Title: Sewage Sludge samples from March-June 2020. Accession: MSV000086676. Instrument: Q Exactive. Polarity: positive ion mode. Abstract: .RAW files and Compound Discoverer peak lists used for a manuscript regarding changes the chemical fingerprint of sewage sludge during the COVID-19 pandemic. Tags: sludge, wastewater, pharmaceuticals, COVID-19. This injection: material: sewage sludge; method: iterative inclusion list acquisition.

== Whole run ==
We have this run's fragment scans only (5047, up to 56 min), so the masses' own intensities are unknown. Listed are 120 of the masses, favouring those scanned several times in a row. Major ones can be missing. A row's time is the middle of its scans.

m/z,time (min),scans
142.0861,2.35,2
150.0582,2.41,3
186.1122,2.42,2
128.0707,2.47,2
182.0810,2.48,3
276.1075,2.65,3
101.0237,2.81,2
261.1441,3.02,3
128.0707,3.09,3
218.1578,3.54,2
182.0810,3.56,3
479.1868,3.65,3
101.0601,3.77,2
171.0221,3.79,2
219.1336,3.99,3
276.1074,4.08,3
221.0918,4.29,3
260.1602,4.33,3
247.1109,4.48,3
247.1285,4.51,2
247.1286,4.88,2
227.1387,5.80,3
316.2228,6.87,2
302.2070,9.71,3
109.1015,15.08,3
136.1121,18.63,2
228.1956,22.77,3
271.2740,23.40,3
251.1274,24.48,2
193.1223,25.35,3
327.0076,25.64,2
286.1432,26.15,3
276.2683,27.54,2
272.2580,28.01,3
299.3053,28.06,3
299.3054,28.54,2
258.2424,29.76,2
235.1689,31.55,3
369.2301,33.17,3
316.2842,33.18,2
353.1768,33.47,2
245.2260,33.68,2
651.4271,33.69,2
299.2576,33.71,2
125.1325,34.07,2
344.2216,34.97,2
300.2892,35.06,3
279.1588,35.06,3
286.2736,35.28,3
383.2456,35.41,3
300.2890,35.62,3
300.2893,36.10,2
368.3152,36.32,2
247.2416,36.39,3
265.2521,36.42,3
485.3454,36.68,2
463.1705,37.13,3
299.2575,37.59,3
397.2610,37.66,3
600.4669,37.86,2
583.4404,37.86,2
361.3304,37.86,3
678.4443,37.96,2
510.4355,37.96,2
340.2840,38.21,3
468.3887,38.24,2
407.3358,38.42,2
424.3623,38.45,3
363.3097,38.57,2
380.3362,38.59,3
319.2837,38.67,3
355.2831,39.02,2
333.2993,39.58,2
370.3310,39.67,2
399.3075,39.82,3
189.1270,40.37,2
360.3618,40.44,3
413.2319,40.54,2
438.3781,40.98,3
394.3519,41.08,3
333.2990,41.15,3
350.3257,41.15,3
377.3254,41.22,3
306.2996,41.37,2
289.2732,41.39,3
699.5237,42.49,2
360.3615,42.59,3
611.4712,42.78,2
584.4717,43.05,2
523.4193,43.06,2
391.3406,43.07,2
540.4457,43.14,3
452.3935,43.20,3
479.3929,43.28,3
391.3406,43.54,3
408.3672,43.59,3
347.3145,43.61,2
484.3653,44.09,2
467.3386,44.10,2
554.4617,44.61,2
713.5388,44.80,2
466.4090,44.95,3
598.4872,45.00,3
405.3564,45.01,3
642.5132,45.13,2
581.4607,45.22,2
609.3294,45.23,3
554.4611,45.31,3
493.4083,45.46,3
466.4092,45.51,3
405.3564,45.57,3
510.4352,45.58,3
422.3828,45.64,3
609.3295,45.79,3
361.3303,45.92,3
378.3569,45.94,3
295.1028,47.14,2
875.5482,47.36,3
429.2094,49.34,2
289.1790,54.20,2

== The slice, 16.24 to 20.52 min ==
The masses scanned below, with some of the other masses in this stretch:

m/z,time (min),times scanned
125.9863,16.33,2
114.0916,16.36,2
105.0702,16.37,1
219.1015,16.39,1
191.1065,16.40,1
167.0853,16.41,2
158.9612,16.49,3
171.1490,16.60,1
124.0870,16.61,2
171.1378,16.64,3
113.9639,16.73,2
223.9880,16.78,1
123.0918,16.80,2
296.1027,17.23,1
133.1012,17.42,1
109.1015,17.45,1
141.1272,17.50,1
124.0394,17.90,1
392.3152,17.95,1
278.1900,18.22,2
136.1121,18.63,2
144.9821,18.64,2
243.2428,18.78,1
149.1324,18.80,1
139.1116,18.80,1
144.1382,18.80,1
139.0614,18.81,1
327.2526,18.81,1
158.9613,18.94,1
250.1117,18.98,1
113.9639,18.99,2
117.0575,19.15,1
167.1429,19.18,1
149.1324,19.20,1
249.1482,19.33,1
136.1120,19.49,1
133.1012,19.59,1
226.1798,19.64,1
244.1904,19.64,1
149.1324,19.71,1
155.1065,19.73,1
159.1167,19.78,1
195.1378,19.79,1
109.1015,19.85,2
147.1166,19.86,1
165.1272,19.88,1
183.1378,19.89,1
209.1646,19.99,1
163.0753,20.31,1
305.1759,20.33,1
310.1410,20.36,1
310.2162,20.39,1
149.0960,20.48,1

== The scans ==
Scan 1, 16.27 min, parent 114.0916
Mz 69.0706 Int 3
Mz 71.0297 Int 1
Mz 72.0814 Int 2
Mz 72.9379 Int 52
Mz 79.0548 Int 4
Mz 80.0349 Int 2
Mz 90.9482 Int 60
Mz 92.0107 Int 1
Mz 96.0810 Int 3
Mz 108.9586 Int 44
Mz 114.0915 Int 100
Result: Ion formula probably C6H12NO+. Much of the strong signal is not assigned to this ion.

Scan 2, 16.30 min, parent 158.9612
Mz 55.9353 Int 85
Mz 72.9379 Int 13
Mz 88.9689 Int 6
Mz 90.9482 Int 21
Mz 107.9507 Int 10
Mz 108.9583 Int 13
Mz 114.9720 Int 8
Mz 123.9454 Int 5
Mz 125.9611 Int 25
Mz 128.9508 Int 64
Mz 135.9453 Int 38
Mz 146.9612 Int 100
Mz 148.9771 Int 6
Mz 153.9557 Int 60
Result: Likely inorganic or metal-containing ion.

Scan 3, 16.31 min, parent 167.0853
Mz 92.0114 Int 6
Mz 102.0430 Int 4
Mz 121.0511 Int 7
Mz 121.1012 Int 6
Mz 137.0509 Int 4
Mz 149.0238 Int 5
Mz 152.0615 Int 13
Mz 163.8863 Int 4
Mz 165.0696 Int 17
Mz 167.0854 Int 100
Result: The ion is C13H11+. This scan alone may not settle the call.

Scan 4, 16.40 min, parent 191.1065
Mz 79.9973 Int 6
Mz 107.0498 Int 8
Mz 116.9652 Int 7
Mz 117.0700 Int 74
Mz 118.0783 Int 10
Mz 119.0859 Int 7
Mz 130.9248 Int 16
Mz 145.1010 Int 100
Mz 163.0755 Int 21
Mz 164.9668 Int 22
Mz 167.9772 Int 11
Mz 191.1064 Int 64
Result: Ion C12H15O2+, likely [M+H]+ of C12H14O2; structure open.
Annotated peaks: m/z 107.0498 C7H7O+ (C5H8O lost); m/z 117.0700 C9H9+ (C3H6O2 lost); m/z 119.0859 C9H11+ (C3H4O2 lost); m/z 145.1010 C11H13+ (CH2O2 lost); m/z 163.0755 C10H11O2+ (C2H4 lost); m/z 191.1064 C12H15O2+ precursor

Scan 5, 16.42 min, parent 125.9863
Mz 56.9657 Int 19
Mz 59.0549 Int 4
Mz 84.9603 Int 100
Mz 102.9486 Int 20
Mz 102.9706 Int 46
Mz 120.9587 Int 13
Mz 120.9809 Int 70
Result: Likely inorganic or metal-containing ion.

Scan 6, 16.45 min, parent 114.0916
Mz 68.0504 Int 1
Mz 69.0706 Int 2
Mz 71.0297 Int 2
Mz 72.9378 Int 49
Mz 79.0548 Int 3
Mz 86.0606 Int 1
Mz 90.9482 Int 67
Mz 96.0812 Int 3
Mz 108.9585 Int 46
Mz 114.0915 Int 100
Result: Ion formula probably C6H12NO+. Much of the strong signal is not assigned to this ion.

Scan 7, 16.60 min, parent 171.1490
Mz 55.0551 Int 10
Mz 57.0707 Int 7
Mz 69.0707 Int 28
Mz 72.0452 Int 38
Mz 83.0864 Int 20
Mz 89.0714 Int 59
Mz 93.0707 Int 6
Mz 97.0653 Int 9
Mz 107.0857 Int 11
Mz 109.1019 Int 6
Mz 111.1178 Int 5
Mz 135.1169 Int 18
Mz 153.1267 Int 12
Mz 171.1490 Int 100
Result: [M+H]+ of C9H18N2O; best candidate, uncertain: 3-Cyclohexyl-1,1-dimethylurea, CN(C)C(=O)NC1CCCCC1.
Annotated peaks: m/z 55.0551 C4H7+; m/z 57.0707 C4H9+; m/z 69.0707 C5H9+; m/z 72.0452 C3H6NO+ (C6H13N lost); m/z 83.0864 C6H11+ (C3H8N2O lost); m/z 89.0714 C3H9N2O+ (C6H10 lost); m/z 93.0707 C7H9+; m/z 97.0653 C6H9O+ (C3H10N2 lost); m/z 107.0857 C8H11+; m/z 109.1019 C8H13+ (CH6N2O lost); m/z 111.1178 C8H15+ (CH4N2O lost); m/z 171.1490 C9H19N2O+ precursor
Candidates for C9H18N2O [M+H]+, with the chance of each: 59% 3-Cyclohexyl-1,1-dimethylurea, CN(C)C(=O)NC1CCCCC1; 41% not listed

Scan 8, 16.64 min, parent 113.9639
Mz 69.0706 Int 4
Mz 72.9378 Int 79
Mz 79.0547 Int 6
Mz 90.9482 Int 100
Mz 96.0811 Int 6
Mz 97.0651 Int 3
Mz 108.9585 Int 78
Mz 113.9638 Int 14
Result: Reads as iron adduct ion (FeC2H4NO+).

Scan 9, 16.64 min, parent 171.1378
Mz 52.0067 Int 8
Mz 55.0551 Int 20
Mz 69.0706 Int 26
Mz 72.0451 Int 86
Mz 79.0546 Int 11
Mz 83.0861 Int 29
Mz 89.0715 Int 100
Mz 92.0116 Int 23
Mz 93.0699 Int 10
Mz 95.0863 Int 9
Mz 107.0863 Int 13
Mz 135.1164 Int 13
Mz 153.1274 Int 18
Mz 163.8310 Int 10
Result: Ion C10H19O2+, likely [M+H]+ of C10H18O2; structure open.

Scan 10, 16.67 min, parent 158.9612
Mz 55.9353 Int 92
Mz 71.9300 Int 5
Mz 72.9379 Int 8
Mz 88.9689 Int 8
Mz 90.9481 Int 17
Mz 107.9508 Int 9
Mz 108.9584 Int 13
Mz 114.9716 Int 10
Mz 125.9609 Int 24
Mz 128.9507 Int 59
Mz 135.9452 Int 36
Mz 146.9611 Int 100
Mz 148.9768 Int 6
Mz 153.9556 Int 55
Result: Likely inorganic or metal-containing ion.

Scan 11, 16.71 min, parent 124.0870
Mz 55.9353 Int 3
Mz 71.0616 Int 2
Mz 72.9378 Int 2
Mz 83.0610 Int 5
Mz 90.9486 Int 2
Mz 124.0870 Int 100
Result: Ion formula probably C6H10N3+. This scan alone may not settle the call.

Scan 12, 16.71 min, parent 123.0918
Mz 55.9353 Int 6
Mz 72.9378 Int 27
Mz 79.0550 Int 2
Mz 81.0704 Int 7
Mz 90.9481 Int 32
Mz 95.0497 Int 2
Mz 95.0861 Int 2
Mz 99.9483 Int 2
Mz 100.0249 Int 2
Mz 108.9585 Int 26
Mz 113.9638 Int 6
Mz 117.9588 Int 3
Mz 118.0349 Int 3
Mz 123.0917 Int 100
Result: Ion formula probably C7H11N2+. The call may need more than this one scan.

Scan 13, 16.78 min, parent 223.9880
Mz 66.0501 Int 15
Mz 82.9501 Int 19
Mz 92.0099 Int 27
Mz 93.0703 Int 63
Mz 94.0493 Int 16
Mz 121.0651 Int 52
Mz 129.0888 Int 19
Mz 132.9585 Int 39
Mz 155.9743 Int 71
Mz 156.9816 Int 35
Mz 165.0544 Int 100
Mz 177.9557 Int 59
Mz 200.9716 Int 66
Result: Likely inorganic or metal-containing ion. This scan alone may not settle the call.

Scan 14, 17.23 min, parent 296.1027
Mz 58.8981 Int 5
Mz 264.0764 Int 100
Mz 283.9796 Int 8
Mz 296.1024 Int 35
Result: [M+H]+ of C16H13N3O3, probably Mebendazole, COC(=O)Nc1nc2ccc(C(=O)c3ccccc3)cc2[nH]1.

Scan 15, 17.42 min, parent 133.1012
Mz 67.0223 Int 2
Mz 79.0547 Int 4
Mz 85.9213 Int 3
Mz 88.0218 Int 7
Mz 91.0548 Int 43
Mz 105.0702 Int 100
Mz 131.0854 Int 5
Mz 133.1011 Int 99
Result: The ion is C10H13+.
Annotated peaks: m/z 91.0548 C7H7+ (C3H6 lost); m/z 105.0702 C8H9+ (C2H4 lost); m/z 133.1011 C10H13+ precursor

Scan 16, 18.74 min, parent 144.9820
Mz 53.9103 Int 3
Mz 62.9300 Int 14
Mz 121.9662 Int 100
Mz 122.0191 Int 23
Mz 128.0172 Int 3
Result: Likely inorganic or metal-containing ion.

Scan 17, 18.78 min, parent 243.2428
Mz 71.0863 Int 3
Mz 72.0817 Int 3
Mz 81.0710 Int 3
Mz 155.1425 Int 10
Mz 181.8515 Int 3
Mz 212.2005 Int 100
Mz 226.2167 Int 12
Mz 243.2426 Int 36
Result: Ion C14H31N2O+, likely [M+H]+ of C14H30N2O; structure open.
Annotated peaks: m/z 155.1425 C10H19O+ (C4H12N2 lost); m/z 212.2005 C13H26NO+ (CH5N lost); m/z 226.2167 C14H28NO+ (NH3 lost); m/z 243.2426 C14H31N2O+ precursor
Candidates for C14H30N2O [M+H]+, with the chance of each: 18% N-[3-(methylamino)propyl]decanamide, CCCCCCCCCC(=O)NCCCNC (in silico); 82% not listed

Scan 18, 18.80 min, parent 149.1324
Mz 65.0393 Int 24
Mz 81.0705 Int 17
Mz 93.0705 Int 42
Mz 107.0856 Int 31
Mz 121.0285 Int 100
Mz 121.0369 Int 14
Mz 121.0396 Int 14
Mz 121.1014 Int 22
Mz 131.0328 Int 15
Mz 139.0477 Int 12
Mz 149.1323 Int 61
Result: The ion is C11H17+.

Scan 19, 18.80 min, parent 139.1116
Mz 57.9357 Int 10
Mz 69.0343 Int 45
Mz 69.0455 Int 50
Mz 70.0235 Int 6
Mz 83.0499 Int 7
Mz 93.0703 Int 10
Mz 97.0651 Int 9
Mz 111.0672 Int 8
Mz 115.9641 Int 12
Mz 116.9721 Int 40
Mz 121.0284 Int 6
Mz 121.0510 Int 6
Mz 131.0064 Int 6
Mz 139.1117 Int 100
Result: The ion is C9H15O+.

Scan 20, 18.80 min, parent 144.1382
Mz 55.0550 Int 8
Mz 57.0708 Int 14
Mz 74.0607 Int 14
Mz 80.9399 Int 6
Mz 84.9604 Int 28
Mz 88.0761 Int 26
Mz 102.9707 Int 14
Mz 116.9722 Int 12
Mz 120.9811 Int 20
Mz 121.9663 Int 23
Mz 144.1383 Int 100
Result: Ion C8H18NO+, likely [M+H]+ of C8H17NO; structure open.

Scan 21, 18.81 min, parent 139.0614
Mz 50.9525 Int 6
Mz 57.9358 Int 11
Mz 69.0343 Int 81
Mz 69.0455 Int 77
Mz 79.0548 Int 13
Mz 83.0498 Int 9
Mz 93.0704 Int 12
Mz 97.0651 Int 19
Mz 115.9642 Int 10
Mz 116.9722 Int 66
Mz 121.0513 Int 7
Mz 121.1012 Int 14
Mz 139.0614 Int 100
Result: Low-mass fragments fit 121.0513 C5H5N4+, 97.0651 C6H9O+, 93.0704 C7H9+, 79.0548 C6H7+. No formula scored well. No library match.

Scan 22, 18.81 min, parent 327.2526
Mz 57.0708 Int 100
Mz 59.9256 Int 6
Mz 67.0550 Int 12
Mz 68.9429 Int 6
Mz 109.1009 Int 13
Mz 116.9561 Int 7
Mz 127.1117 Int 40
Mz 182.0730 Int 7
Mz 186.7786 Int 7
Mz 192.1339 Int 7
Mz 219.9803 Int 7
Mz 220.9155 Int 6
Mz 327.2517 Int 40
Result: Ion formula probably C19H35O4+.
Annotated peaks: m/z 57.0708 C4H9+; m/z 67.0550 C5H7+; m/z 109.1009 C8H13+; m/z 127.1117 C8H15O+; m/z 327.2517 C19H35O4+ precursor

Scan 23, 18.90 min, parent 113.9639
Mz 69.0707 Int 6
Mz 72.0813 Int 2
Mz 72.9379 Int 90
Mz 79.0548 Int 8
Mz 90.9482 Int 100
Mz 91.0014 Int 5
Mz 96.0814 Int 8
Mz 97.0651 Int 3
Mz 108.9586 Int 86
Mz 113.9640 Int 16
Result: Reads as iron adduct ion (FeC2H4NO+).

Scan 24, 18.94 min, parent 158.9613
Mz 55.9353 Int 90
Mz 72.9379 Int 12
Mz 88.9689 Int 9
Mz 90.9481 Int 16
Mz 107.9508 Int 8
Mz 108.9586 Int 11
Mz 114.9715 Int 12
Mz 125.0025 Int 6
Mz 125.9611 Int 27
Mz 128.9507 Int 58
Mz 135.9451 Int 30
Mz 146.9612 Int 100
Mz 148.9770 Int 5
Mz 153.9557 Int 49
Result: Likely inorganic or metal-containing ion.

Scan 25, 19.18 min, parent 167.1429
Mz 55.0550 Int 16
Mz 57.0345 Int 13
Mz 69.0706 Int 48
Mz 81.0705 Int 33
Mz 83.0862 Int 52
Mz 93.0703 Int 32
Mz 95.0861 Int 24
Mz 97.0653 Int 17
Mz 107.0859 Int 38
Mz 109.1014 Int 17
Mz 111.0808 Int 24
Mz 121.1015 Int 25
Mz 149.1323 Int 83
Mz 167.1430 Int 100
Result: The ion is C11H19O+.
Annotated peaks: m/z 55.0550 C4H7+; m/z 57.0345 C3H5O+; m/z 69.0706 C5H9+ (C6H10O lost); m/z 81.0705 C6H9+ (C5H10O lost); m/z 83.0862 C6H11+ (C5H8O lost); m/z 93.0703 C7H9+ (C4H10O lost); m/z 95.0861 C7H11+ (C4H8O lost); m/z 97.0653 C6H9O+ (C5H10 lost); m/z 107.0859 C8H11+ (C3H8O lost); m/z 109.1014 C8H13+ (C3H6O lost); m/z 111.0808 C7H11O+ (C4H8 lost); m/z 121.1015 C9H13+ (C2H6O lost); m/z 149.1323 C11H17+ (H2O lost); m/z 167.1430 C11H19O+ precursor

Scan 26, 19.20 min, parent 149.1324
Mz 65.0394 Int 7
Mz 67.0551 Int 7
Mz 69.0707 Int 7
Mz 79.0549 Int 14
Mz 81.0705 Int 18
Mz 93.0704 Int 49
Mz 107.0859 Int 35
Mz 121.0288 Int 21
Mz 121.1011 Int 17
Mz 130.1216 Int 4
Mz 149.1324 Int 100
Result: The ion is C11H17+.
Annotated peaks: m/z 65.0394 C5H5+ (C6H12 lost); m/z 67.0551 C5H7+ (C6H10 lost); m/z 69.0707 C5H9+ (C6H8 lost); m/z 79.0549 C6H7+ (C5H10 lost); m/z 81.0705 C6H9+ (C5H8 lost); m/z 93.0704 C7H9+ (C4H8 lost); m/z 107.0859 C8H11+ (C3H6 lost); m/z 121.1011 C9H13+ (C2H4 lost); m/z 149.1324 C11H17+ precursor

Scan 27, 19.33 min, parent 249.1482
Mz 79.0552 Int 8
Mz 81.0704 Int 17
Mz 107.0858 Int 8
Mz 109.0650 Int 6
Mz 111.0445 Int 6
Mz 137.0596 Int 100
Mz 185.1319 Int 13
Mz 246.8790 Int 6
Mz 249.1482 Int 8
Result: The ion is C15H21O3+.
Annotated peaks: m/z 79.0552 C6H7+; m/z 81.0704 C6H9+; m/z 107.0858 C8H11+; m/z 109.0650 C7H9O+; m/z 111.0445 C6H7O2+; m/z 137.0596 C8H9O2+; m/z 249.1482 C15H21O3+ precursor

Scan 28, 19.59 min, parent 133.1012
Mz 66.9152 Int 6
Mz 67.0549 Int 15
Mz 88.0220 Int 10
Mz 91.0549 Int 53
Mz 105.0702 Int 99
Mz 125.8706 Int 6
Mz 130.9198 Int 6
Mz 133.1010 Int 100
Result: The ion is C10H13+.
Annotated peaks: m/z 67.0549 C5H7+ (C5H6 lost); m/z 91.0549 C7H7+ (C3H6 lost); m/z 105.0702 C8H9+ (C2H4 lost); m/z 133.1010 C10H13+ precursor

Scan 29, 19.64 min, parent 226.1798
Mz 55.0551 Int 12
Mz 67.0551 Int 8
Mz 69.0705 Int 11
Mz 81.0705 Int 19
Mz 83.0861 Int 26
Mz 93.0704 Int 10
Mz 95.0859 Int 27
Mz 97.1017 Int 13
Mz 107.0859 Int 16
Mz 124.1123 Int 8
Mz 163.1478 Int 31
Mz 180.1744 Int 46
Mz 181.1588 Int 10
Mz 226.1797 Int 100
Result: The ion is C13H24NO2+.
Annotated peaks: m/z 55.0551 C4H7+; m/z 67.0551 C5H7+; m/z 69.0705 C5H9+; m/z 81.0705 C6H9+; m/z 83.0861 C6H11+; m/z 93.0704 C7H9+; m/z 95.0859 C7H11+; m/z 97.1017 C7H13+; m/z 107.0859 C8H11+; m/z 124.1123 C8H14N+; m/z 163.1478 C12H19+ (CH5NO2 lost); m/z 180.1744 C12H22N+ (CH2O2 lost); m/z 181.1588 C12H21O+ (CH3NO lost); m/z 226.1797 C13H24NO2+ precursor

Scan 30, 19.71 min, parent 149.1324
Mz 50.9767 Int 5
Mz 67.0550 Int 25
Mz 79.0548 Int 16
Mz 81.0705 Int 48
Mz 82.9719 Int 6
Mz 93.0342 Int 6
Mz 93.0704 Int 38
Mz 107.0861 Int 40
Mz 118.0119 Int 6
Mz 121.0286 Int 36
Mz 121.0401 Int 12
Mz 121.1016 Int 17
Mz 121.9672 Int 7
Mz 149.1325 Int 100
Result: The ion is C11H17+.
Annotated peaks: m/z 67.0550 C5H7+ (C6H10 lost); m/z 79.0548 C6H7+ (C5H10 lost); m/z 81.0705 C6H9+ (C5H8 lost); m/z 93.0704 C7H9+ (C4H8 lost); m/z 107.0861 C8H11+ (C3H6 lost); m/z 121.1016 C9H13+ (C2H4 lost); m/z 149.1325 C11H17+ precursor

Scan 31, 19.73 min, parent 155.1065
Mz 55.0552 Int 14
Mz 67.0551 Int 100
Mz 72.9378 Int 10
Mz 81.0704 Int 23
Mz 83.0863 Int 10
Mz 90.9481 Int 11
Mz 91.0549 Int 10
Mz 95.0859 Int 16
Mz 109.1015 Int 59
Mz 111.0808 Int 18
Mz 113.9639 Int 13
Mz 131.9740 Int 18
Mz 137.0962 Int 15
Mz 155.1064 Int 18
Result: Ion C9H15O2+, likely [M+H]+ of C9H14O2; structure open.
Annotated peaks: m/z 55.0552 C4H7+; m/z 67.0551 C5H7+ (C4H8O2 lost); m/z 81.0704 C6H9+ (C3H6O2 lost); m/z 83.0863 C6H11+ (C3H4O2 lost); m/z 91.0549 C7H7+; m/z 95.0859 C7H11+ (C2H4O2 lost); m/z 109.1015 C8H13+ (CH2O2 lost); m/z 111.0808 C7H11O+ (C2H4O lost); m/z 137.0962 C9H13O+ (H2O lost); m/z 155.1064 C9H15O2+ precursor

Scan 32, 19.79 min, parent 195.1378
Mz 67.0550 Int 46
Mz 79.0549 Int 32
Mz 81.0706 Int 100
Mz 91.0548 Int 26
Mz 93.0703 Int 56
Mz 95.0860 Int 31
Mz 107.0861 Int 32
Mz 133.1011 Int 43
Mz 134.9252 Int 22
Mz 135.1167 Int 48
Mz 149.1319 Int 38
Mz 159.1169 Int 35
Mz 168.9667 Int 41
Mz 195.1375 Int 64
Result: The ion is C12H19O2+.
Annotated peaks: m/z 67.0550 C5H7+; m/z 79.0549 C6H7+; m/z 81.0706 C6H9+; m/z 91.0548 C7H7+; m/z 93.0703 C7H9+; m/z 95.0860 C7H11+; m/z 107.0861 C8H11+ (C4H8O2 lost); m/z 133.1011 C10H13+ (C2H6O2 lost); m/z 135.1167 C10H15+ (C2H4O2 lost); m/z 149.1319 C11H17+ (CH2O2 lost); m/z 159.1169 C12H15+ (2 H2O lost); m/z 195.1375 C12H19O2+ precursor

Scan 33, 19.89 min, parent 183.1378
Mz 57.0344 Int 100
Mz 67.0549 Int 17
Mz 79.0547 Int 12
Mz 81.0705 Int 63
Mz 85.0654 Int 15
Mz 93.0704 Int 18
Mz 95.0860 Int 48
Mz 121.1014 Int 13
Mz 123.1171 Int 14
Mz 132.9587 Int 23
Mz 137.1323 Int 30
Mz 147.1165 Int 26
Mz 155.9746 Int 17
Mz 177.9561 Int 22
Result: The ion is C11H19O2+.
Annotated peaks: m/z 57.0344 C3H5O+; m/z 67.0549 C5H7+; m/z 79.0547 C6H7+; m/z 81.0705 C6H9+; m/z 85.0654 C5H9O+ (C6H10O lost); m/z 93.0704 C7H9+ (C4H10O2 lost); m/z 95.0860 C7H11+ (C4H8O2 lost); m/z 121.1014 C9H13+ (C2H6O2 lost); m/z 123.1171 C9H15+ (C2H4O2 lost); m/z 137.1323 C10H17+ (CH2O2 lost); m/z 147.1165 C11H15+ (2 H2O lost)

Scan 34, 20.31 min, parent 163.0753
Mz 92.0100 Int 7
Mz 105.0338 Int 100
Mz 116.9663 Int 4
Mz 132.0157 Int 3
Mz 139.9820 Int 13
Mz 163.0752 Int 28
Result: Ion C10H11O2+, likely [M+H]+ of C10H10O2; structure open.
Annotated peaks: m/z 105.0338 C7H5O+ (C3H6O lost); m/z 163.0752 C10H11O2+ precursor
Candidates for C10H10O2 [M+H]+, with the chance of each: 31% Allyl benzoate, C=CCOC(=O)c1ccccc1; 9% Benzoylacetone, CC(=O)CC(=O)c1ccccc1; 8% 3-methyl-2,4-benzodioxepine, CC1OC=c2ccccc2=CO1; 52% not listed

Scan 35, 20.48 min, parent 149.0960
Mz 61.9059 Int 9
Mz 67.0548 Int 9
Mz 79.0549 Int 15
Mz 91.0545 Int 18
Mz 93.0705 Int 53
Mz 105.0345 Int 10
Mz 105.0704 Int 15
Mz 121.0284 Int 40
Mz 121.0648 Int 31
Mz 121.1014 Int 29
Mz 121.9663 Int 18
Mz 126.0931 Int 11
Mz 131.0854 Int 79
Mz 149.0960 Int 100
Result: The ion is C10H13O+.
Annotated peaks: m/z 67.0548 C5H7+ (C5H6O lost); m/z 79.0549 C6H7+ (C4H6O lost); m/z 91.0545 C7H7+ (C3H6O lost); m/z 93.0705 C7H9+ (C3H4O lost); m/z 105.0345 C7H5O+ (C3H8 lost); m/z 105.0704 C8H9+ (C2H4O lost); m/z 121.0648 C8H9O+ (C2H4 lost); m/z 121.1014 C9H13+ (CO lost); m/z 131.0854 C10H11+ (H2O lost); m/z 149.0960 C10H13O+ precursor

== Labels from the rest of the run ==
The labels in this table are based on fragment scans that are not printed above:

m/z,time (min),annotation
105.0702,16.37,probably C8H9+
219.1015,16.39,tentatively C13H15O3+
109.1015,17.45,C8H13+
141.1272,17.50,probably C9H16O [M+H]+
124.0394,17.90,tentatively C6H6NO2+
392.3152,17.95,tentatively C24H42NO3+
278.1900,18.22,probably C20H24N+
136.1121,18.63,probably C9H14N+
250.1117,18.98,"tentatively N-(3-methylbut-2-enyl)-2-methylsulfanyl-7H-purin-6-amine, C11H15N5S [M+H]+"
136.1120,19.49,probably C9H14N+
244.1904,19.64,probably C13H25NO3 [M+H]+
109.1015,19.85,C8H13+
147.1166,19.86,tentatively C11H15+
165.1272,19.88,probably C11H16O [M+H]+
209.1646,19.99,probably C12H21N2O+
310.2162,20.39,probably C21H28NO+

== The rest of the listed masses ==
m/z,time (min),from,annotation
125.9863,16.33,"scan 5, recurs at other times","probably an inorganic or metal-containing ion (perhaps background, or a peak's tail)"
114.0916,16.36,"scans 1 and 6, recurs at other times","tentatively C6H12NO+ (the spectrum may be mixed) (perhaps background, or a peak's tail)"
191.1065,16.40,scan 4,probably C12H14O2 [M+H]+
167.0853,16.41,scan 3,probably C13H11+
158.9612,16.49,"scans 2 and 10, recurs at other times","probably an inorganic or metal-containing ion (perhaps background, or a peak's tail)"
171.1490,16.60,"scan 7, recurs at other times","tentatively 3-Cyclohexyl-1,1-dimethylurea, C9H18N2O [M+H]+ (perhaps background, or a peak's tail)"
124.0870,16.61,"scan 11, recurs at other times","tentatively C6H10N3+ (perhaps background, or a peak's tail)"
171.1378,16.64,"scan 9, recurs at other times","probably C10H18O2 [M+H]+ (perhaps background, or a peak's tail)"
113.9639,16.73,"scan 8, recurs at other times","probably an iron adduct ion (perhaps background, or a peak's tail)"
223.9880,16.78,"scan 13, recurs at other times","probably an inorganic or metal-containing ion (perhaps background, or a peak's tail)"
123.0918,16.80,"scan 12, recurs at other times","tentatively C7H11N2+ (perhaps background, or a peak's tail)"
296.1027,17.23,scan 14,"likely Mebendazole, C16H13N3O3 [M+H]+"
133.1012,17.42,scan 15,C10H13+
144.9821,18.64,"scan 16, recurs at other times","probably an inorganic or metal-containing ion (perhaps background, or a peak's tail)"
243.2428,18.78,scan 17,probably C14H30N2O [M+H]+
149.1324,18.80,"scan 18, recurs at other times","probably C11H17+ (perhaps background, or a peak's tail)"
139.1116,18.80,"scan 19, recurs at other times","probably C9H15O+ (perhaps background, or a peak's tail)"
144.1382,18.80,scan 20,probably C8H17NO [M+H]+
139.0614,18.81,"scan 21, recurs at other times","no label (perhaps background, or a peak's tail)"
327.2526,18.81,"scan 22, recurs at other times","tentatively C19H35O4+ (perhaps background, or a peak's tail)"
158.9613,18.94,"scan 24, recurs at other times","probably an inorganic or metal-containing ion (perhaps background, or a peak's tail)"
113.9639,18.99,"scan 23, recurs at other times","probably an iron adduct ion (perhaps background, or a peak's tail)"
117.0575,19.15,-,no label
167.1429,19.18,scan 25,C11H19O+
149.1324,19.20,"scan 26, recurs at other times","C11H17+ (perhaps background, or a peak's tail)"
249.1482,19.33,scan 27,C15H21O3+
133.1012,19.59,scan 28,C10H13+
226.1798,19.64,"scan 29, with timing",probably [M+H-H2O]+ of the molecule that gives 244.1904 (C13H25NO3)
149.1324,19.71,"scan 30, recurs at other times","C11H17+ (perhaps background, or a peak's tail)"
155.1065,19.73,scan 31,probably C9H14O2 [M+H]+
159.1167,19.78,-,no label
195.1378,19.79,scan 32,C12H19O2+
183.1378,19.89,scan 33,C11H19O2+
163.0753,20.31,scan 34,probably C10H10O2 [M+H]+
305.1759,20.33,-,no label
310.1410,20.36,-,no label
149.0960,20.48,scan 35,C10H13O+

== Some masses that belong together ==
- At 19.64 min, 2 masses probably come from one molecule, C13H25NO3: 244.1904 [M+H]+ and 226.1798 [M+H-H2O]+.